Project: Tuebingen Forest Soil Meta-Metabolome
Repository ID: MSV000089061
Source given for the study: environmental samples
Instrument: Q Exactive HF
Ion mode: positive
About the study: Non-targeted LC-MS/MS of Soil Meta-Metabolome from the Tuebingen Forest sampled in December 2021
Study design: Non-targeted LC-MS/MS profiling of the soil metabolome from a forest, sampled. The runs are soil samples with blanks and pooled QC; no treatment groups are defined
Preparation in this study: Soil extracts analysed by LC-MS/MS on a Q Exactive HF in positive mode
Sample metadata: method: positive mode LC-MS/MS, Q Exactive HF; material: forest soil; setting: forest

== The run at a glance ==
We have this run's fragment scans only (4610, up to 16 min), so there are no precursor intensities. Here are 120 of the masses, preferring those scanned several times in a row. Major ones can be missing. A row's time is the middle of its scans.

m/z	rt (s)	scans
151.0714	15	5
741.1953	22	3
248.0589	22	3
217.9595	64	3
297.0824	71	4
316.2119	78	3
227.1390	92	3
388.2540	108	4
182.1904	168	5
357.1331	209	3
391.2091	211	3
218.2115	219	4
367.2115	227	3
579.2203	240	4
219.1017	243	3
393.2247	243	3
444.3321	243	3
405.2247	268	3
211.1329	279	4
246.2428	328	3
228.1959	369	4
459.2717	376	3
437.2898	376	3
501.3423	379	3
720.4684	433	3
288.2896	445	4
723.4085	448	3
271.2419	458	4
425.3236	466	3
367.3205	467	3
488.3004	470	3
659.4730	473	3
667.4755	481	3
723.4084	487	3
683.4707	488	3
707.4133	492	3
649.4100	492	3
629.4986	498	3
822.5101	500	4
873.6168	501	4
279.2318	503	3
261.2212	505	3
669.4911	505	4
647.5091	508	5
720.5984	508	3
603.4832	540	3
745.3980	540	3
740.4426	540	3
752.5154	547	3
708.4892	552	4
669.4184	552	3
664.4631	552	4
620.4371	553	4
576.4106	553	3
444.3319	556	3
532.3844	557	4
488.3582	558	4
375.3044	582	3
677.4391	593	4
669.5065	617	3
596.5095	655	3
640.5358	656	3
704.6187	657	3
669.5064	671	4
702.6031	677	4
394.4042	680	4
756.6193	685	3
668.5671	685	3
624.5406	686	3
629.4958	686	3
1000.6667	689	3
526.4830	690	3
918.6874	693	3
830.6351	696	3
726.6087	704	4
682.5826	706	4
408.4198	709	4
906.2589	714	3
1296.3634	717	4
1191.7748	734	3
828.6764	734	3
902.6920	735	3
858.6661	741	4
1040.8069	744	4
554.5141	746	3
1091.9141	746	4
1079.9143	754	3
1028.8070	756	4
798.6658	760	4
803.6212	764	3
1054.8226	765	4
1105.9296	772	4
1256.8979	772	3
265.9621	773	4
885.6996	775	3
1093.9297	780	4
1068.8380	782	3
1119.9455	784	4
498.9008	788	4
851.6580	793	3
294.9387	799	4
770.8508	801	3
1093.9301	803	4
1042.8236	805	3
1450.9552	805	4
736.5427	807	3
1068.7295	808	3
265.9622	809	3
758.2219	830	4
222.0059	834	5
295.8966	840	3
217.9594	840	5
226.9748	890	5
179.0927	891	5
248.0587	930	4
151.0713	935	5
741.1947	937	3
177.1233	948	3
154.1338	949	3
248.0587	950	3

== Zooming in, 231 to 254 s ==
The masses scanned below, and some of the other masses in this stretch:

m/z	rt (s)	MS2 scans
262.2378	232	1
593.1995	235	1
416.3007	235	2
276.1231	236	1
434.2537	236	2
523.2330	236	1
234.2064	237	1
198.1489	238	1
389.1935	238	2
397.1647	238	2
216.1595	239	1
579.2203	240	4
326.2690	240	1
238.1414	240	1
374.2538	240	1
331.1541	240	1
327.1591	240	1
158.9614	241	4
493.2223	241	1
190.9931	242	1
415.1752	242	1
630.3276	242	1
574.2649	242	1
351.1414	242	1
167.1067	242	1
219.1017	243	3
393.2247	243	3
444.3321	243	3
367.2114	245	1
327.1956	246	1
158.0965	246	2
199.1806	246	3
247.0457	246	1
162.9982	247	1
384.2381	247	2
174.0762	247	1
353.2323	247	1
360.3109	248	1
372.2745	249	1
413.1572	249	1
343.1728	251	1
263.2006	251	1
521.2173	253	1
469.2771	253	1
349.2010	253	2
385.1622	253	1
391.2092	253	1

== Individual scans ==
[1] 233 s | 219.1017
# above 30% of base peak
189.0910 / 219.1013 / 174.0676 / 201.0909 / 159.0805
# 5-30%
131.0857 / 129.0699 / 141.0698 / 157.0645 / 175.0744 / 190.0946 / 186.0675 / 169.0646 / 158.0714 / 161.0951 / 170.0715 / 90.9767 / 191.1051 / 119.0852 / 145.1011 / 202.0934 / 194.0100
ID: The ion is C13H15O3+.
Peak formulas, by exact mass:
  m/z 219.1013 precursor
  m/z 201.0909 C13H13O2+
  m/z 189.0910 C12H13O2+
  m/z 186.0675 C12H10O2+•
  m/z 174.0676 C11H10O2+•
  m/z 169.0646 C12H9O+
  m/z 159.0805 C11H11O+
  m/z 157.0645 C11H9O+
  m/z 141.0698 C11H9+
  m/z 131.0857 C10H11+
  m/z 129.0699 C10H9+
  m/z 119.0852 C9H11+

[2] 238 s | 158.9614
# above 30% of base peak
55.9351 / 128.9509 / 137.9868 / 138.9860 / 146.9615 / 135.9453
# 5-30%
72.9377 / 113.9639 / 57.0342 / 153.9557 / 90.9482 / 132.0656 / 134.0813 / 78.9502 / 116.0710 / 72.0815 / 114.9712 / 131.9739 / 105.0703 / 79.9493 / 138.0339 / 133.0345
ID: Likely salt cluster ion.

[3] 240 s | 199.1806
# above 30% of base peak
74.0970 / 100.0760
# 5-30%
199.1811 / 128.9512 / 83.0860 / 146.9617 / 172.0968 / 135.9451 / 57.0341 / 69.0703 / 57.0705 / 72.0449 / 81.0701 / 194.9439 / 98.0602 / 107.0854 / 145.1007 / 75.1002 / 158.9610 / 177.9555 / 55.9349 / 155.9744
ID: C11H23N2O+; most likely C11H22N2O as [M+H]+. No structure assigned. Likely class: Organic carbonic acids and derivatives.
Possible structures for C11H22N2O [M+H]+ (probability):
  3-cyclohexyl-1,1-diethylurea, CCN(CC)C(=O)NC1CCCCC1, p=0.45
  something else, p=0.55
Peak formulas, by exact mass:
  m/z 199.1811 precursor
  m/z 107.0854 C8H11+
  m/z 100.0760 C5H10NO+
  m/z 98.0602 C5H8NO+
  m/z 83.0860 C6H11+
  m/z 81.0701 C6H9+
  m/z 74.0970 C4H12N+
  m/z 72.0449 C3H6NO+
  m/z 69.0703 C5H9+
  m/z 57.0705 C4H9+
  m/z 57.0341 C3H5O+

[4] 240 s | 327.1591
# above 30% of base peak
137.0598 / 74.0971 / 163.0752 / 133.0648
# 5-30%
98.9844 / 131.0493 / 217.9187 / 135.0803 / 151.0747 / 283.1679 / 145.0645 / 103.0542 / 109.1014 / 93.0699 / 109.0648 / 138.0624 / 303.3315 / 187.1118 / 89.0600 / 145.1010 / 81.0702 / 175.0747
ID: The ion is C20H23O4+.
Peak formulas, by exact mass:
  m/z 187.1118 C13H15O+
  m/z 175.0747 C11H11O2+
  m/z 163.0752 C10H11O2+
  m/z 151.0747 C9H11O2+
  m/z 145.0645 C10H9O+
  m/z 137.0598 C8H9O2+
  m/z 135.0803 C9H11O+
  m/z 133.0648 C9H9O+
  m/z 131.0493 C9H7O+
  m/z 109.1014 C8H13+
  m/z 109.0648 C7H9O+
  m/z 103.0542 C8H7+
  m/z 93.0699 C7H9+
  m/z 81.0702 C6H9+

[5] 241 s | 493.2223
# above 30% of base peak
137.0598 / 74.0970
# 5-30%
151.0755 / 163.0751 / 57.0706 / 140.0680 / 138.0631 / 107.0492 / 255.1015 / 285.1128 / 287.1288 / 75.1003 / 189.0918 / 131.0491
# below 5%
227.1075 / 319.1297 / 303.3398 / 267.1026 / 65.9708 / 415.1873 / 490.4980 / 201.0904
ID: Small ions: 151.0755 C9H11O2+, 137.0598 C8H9O2+, 107.0492 C7H7O+. No confident formula. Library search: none.

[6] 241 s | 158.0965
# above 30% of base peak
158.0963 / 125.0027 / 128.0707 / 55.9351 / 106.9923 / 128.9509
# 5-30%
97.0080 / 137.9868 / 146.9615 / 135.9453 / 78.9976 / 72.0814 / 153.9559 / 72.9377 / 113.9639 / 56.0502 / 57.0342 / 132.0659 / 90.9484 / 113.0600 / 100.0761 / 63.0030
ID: No confident formula. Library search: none.

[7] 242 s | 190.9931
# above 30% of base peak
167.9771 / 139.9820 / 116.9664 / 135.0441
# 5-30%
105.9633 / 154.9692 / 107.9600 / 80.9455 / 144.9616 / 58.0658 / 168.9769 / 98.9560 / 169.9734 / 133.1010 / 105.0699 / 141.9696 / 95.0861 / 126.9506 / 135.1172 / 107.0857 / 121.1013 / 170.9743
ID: Likely inorganic or metal-containing ion.

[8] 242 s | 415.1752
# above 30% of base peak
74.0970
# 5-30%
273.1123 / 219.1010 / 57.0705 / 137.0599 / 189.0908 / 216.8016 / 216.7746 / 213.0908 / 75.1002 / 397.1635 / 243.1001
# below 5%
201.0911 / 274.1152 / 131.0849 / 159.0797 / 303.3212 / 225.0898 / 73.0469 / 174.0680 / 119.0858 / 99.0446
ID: Tentative composition C23H27O7+. Some main peaks are unassigned, so the spectrum may be mixed.

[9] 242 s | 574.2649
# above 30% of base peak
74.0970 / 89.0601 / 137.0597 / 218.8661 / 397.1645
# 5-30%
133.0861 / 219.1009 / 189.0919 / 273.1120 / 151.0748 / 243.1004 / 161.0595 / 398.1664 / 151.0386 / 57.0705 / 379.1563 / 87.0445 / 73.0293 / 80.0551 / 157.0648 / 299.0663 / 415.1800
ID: Tentative composition C30H40NO10+.
Peak formulas, by exact mass:
  m/z 397.1645 C23H25O6+
  m/z 273.1120 C16H17O4+
  m/z 219.1009 C13H15O3+
  m/z 189.0919 C12H13O2+
  m/z 161.0595 C10H9O2+
  m/z 157.0648 C11H9O+
  m/z 151.0748 C9H11O2+
  m/z 151.0386 C8H7O3+
  m/z 137.0597 C8H9O2+
  m/z 89.0601 C4H9O2+
  m/z 87.0445 C4H7O2+
  m/z 73.0293 C3H5O2+
  m/z 57.0705 C4H9+

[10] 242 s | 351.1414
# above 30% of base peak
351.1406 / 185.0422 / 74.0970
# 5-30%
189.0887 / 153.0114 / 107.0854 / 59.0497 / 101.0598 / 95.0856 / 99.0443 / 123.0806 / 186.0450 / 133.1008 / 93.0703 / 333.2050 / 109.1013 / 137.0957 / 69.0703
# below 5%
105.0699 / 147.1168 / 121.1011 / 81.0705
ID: C16H24NaO7+; most likely C16H24O7 as [M+Na]+. No structure assigned.
Peak formulas, by exact mass:
  m/z 351.1406 precursor
  m/z 189.0887 C10H14NaO2+
  m/z 185.0422 C6H10NaO5+
  m/z 137.0957 C9H13O+
  m/z 123.0806 C8H11O+
  m/z 109.1013 C8H13+
  m/z 107.0854 C8H11+
  m/z 105.0699 C8H9+
  m/z 101.0598 C5H9O2+
  m/z 99.0443 C5H7O2+
  m/z 95.0856 C7H11+
  m/z 93.0703 C7H9+
  m/z 81.0705 C6H9+
  m/z 69.0703 C5H9+
  m/z 59.0497 C3H7O+

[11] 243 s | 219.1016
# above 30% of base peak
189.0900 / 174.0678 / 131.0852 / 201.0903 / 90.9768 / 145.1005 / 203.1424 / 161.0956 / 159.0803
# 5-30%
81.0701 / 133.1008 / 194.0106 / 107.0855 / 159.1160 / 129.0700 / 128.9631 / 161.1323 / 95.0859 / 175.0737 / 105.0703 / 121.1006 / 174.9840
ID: The ion is C13H15O3+.
Possible structures for C13H16O4 [M+H-H2O]+ (probability):
  CC(=O)c1ccc2c(c1)C(O)C(C(C)(C)O)O2, p=0.11
  something else, p=0.89
Peak formulas, by exact mass:
  m/z 201.0903 C13H13O2+
  m/z 174.0678 C11H10O2+•
  m/z 161.0956 C11H13O+
  m/z 159.0803 C11H11O+
  m/z 131.0852 C10H11+
  m/z 129.0700 C10H9+
  m/z 107.0855 C8H11+
  m/z 105.0703 C8H9+
  m/z 95.0859 C7H11+
  m/z 81.0701 C6H9+

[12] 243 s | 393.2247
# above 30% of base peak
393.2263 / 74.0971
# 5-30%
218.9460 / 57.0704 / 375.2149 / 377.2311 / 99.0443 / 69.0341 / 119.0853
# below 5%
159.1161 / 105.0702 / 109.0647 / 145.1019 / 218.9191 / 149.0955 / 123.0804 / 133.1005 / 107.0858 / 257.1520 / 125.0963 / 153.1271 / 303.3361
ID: Tentative composition C20H34NaO6+. This ion alone may not settle the call.

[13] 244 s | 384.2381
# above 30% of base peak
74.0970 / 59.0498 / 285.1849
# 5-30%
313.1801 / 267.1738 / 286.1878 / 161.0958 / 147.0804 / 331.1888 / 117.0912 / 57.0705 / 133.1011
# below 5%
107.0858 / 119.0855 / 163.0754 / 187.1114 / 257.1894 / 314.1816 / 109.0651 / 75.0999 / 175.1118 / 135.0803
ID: The ion is C20H34NO6+.
Peak formulas, by exact mass:
  m/z 313.1801 C20H25O3+
  m/z 285.1849 C19H25O2+
  m/z 267.1738 C19H23O+
  m/z 257.1894 C18H25O+
  m/z 187.1114 C13H15O+
  m/z 163.0754 C10H11O2+
  m/z 161.0958 C11H13O+
  m/z 147.0804 C10H11O+
  m/z 119.0855 C9H11+
  m/z 117.0912 C6H13O2+
  m/z 107.0858 C8H11+
  m/z 59.0498 C3H7O+
  m/z 57.0705 C4H9+

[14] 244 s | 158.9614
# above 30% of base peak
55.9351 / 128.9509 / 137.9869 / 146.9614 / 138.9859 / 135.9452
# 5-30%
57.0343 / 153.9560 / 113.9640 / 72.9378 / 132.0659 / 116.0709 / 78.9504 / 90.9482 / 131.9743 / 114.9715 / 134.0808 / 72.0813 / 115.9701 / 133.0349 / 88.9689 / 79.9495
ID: Likely salt cluster ion.

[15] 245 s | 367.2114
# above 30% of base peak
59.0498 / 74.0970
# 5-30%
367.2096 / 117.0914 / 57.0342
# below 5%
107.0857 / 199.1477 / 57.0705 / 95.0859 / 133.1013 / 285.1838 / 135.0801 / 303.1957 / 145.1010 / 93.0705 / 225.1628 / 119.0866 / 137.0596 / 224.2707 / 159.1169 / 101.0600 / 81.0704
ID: C20H31O6+; most likely C20H30O6 as [M+H]+. No structure assigned.
Peak formulas, by exact mass:
  m/z 367.2096 precursor
  m/z 117.0914 C6H13O2+
  m/z 107.0857 C8H11+
  m/z 59.0498 C3H7O+
  m/z 57.0342 C3H5O+

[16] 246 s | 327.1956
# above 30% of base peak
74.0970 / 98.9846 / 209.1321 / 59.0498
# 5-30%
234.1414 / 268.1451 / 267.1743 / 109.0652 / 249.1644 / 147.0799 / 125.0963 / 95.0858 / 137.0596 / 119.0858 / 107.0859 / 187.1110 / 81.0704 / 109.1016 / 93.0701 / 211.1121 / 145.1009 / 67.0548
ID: Tentative composition C21H27O3+.
Peak formulas, by exact mass:
  m/z 268.1451 C18H20O2+•
  m/z 267.1743 C19H23O+
  m/z 249.1644 C19H21+
  m/z 234.1414 C18H18+•
  m/z 211.1121 C15H15O+
  m/z 209.1321 C16H17+
  m/z 187.1110 C13H15O+
  m/z 147.0799 C10H11O+
  m/z 137.0596 C8H9O2+
  m/z 125.0963 C8H13O+
  m/z 119.0858 C9H11+
  m/z 109.1016 C8H13+
  m/z 109.0652 C7H9O+
  m/z 107.0859 C8H11+
  m/z 95.0858 C7H11+
  m/z 93.0701 C7H9+
  m/z 81.0704 C6H9+
  m/z 67.0548 C5H7+
  m/z 59.0498 C3H7O+

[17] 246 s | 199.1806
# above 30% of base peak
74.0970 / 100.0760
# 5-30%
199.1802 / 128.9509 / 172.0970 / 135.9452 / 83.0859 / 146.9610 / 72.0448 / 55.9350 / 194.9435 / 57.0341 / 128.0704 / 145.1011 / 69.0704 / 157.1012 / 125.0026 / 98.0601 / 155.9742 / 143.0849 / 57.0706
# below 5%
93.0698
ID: C11H23N2O+; most likely C11H22N2O as [M+H]+. No structure assigned. Likely class: Organic carbonic acids and derivatives.
Possible structures for C11H22N2O [M+H]+ (probability):
  3-cyclohexyl-1,1-diethylurea, CCN(CC)C(=O)NC1CCCCC1, p=0.45
  something else, p=0.55
Peak formulas, by exact mass:
  m/z 199.1802 precursor
  m/z 100.0760 C5H10NO+
  m/z 98.0601 C5H8NO+
  m/z 93.0698 C7H9+
  m/z 83.0859 C6H11+
  m/z 74.0970 C4H12N+
  m/z 72.0448 C3H6NO+
  m/z 69.0704 C5H9+
  m/z 57.0706 C4H9+
  m/z 57.0341 C3H5O+

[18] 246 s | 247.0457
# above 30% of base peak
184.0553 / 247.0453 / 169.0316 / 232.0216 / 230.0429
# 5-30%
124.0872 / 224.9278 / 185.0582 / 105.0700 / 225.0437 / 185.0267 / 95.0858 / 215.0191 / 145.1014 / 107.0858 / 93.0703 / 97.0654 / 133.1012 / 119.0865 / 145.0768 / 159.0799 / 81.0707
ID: No confident formula. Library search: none.

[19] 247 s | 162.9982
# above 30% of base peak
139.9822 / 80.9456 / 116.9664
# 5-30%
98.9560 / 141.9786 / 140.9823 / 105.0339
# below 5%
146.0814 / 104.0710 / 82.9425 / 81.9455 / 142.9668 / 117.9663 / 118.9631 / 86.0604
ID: Likely inorganic or metal-containing ion.

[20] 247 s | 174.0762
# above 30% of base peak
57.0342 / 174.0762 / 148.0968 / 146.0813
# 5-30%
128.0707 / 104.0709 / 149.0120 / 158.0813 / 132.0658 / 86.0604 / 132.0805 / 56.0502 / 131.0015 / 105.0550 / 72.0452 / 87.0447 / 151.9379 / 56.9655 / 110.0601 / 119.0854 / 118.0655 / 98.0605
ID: The ion is C7H12NO4+.
Peak formulas, by exact mass:
  m/z 174.0762 precursor
  m/z 146.0813 C6H12NO3+
  m/z 132.0658 C5H10NO3+
  m/z 128.0707 C6H10NO2+
  m/z 110.0601 C6H8NO+
  m/z 105.0550 C4H9O3+
  m/z 104.0709 C4H10NO2+
  m/z 98.0605 C5H8NO+
  m/z 87.0447 C4H7O2+
  m/z 86.0604 C4H8NO+
  m/z 72.0452 C3H6NO+
  m/z 57.0342 C3H5O+
  m/z 56.0502 C3H6N+

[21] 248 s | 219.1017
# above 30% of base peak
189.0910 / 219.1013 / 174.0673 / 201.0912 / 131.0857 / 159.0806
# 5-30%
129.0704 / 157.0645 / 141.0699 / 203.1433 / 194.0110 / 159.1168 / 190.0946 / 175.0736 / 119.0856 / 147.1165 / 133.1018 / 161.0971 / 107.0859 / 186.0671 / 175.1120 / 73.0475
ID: The ion is C13H15O3+.
Peak formulas, by exact mass:
  m/z 219.1013 precursor
  m/z 201.0912 C13H13O2+
  m/z 189.0910 C12H13O2+
  m/z 186.0671 C12H10O2+•
  m/z 175.1120 C12H15O+
  m/z 174.0673 C11H10O2+•
  m/z 161.0971 C11H13O+
  m/z 159.0806 C11H11O+
  m/z 157.0645 C11H9O+
  m/z 141.0699 C11H9+
  m/z 131.0857 C10H11+
  m/z 129.0704 C10H9+
  m/z 119.0856 C9H11+
  m/z 107.0859 C8H11+

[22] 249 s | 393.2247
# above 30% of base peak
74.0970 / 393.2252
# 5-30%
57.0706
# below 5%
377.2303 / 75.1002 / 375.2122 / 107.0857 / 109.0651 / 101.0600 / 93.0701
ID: Tentative composition C20H34NaO6+. This ion alone may not settle the call. Some main peaks are unassigned, so the spectrum may be mixed.

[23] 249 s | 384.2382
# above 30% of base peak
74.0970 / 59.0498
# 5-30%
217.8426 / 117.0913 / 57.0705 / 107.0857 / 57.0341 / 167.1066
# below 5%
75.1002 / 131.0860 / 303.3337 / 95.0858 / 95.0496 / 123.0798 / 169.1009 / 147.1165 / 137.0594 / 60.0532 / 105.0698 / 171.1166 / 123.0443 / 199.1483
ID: Comes out with scan 15, and together they fit one molecule, C20H30O6, as [M+H]+ there and [M+NH4]+ here. That would make the ion C20H34NO6+.
Peak formulas, by exact mass:
  m/z 167.1066 C10H15O2+
  m/z 131.0860 C10H11+
  m/z 117.0913 C6H13O2+
  m/z 107.0857 C8H11+
  m/z 95.0858 C7H11+
  m/z 74.0970 C4H12N+
  m/z 59.0498 C3H7O+
  m/z 57.0705 C4H9+
  m/z 57.0341 C3H5O+

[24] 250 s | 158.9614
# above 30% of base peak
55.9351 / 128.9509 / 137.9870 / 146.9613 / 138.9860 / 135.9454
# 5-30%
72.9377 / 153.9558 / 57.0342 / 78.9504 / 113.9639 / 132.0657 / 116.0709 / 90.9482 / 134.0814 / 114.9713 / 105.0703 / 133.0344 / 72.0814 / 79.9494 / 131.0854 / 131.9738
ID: Likely salt cluster ion.

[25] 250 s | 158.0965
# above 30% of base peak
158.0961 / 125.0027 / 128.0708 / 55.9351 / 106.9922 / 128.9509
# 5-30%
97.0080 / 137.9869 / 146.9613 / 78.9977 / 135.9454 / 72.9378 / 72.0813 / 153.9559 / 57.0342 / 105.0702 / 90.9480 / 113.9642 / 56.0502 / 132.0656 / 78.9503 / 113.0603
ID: Small ions: 105.0702 C8H9+. No confident formula. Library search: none.

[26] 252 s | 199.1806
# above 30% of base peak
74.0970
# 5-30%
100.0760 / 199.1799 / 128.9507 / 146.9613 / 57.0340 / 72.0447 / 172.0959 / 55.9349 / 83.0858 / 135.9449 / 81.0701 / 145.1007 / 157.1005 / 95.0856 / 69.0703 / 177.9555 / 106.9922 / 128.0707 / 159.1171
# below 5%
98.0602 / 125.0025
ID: C11H23N2O+; most likely C11H22N2O as [M+H]+. No structure assigned. Likely class: Organic carbonic acids and derivatives.
Possible structures for C11H22N2O [M+H]+ (probability):
  3-cyclohexyl-1,1-diethylurea, CCN(CC)C(=O)NC1CCCCC1, p=0.45
  something else, p=0.55
Peak formulas, by exact mass:
  m/z 199.1799 precursor
  m/z 100.0760 C5H10NO+
  m/z 98.0602 C5H8NO+
  m/z 95.0856 C7H11+
  m/z 83.0858 C6H11+
  m/z 81.0701 C6H9+
  m/z 74.0970 C4H12N+
  m/z 72.0447 C3H6NO+
  m/z 69.0703 C5H9+
  m/z 57.0340 C3H5O+

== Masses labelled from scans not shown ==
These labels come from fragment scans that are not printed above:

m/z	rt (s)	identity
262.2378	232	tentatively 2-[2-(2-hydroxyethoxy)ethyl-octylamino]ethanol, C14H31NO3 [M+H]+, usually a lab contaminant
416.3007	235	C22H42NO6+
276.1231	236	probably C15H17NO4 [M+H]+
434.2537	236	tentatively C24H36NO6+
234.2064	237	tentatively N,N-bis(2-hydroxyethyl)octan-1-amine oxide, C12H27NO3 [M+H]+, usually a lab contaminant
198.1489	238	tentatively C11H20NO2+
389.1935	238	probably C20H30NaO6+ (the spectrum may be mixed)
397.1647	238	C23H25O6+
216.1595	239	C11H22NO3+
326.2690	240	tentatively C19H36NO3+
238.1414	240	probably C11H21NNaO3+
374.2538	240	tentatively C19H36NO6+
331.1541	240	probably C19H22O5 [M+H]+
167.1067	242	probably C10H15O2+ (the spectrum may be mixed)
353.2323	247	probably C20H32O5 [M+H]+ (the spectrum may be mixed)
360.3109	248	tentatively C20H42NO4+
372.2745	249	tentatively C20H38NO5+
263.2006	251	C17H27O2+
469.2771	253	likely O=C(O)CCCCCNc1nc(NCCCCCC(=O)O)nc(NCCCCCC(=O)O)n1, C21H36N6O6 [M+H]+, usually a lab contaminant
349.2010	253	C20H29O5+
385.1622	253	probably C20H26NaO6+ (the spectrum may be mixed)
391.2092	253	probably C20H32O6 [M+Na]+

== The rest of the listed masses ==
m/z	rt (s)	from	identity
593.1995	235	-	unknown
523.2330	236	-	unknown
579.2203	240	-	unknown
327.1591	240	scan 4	C20H23O4+
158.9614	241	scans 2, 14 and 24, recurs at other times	probably a salt cluster ion (perhaps background, or a peak's tail)
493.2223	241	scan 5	unknown
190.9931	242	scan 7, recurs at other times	probably an inorganic or metal-containing ion (perhaps background, or a peak's tail)
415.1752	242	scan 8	tentatively C23H27O7+ (the spectrum may be mixed)
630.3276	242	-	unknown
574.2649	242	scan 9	tentatively C30H40NO10+
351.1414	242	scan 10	probably C16H24O7 [M+Na]+
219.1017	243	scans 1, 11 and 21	C13H15O3+
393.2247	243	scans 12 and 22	tentatively C20H34NaO6+
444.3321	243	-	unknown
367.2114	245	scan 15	probably C20H30O6 [M+H]+
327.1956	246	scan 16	tentatively C21H27O3+
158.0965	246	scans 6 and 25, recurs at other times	unknown (perhaps background, or a peak's tail)
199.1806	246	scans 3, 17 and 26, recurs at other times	probably C11H22N2O [M+H]+ (perhaps background, or a peak's tail)
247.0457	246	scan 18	unknown
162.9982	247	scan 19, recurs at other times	probably an inorganic or metal-containing ion (perhaps background, or a peak's tail)
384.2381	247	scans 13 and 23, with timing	probably [M+NH4]+ of the molecule that gives 367.2114 (C20H30O6)
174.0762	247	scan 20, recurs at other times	C7H12NO4+ (perhaps background, or a peak's tail)
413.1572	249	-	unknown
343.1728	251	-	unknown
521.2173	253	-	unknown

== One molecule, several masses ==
- At 245 s, 2 masses probably come from one molecule, C20H30O6: 367.2114 [M+H]+ and 384.2381 [M+NH4]+.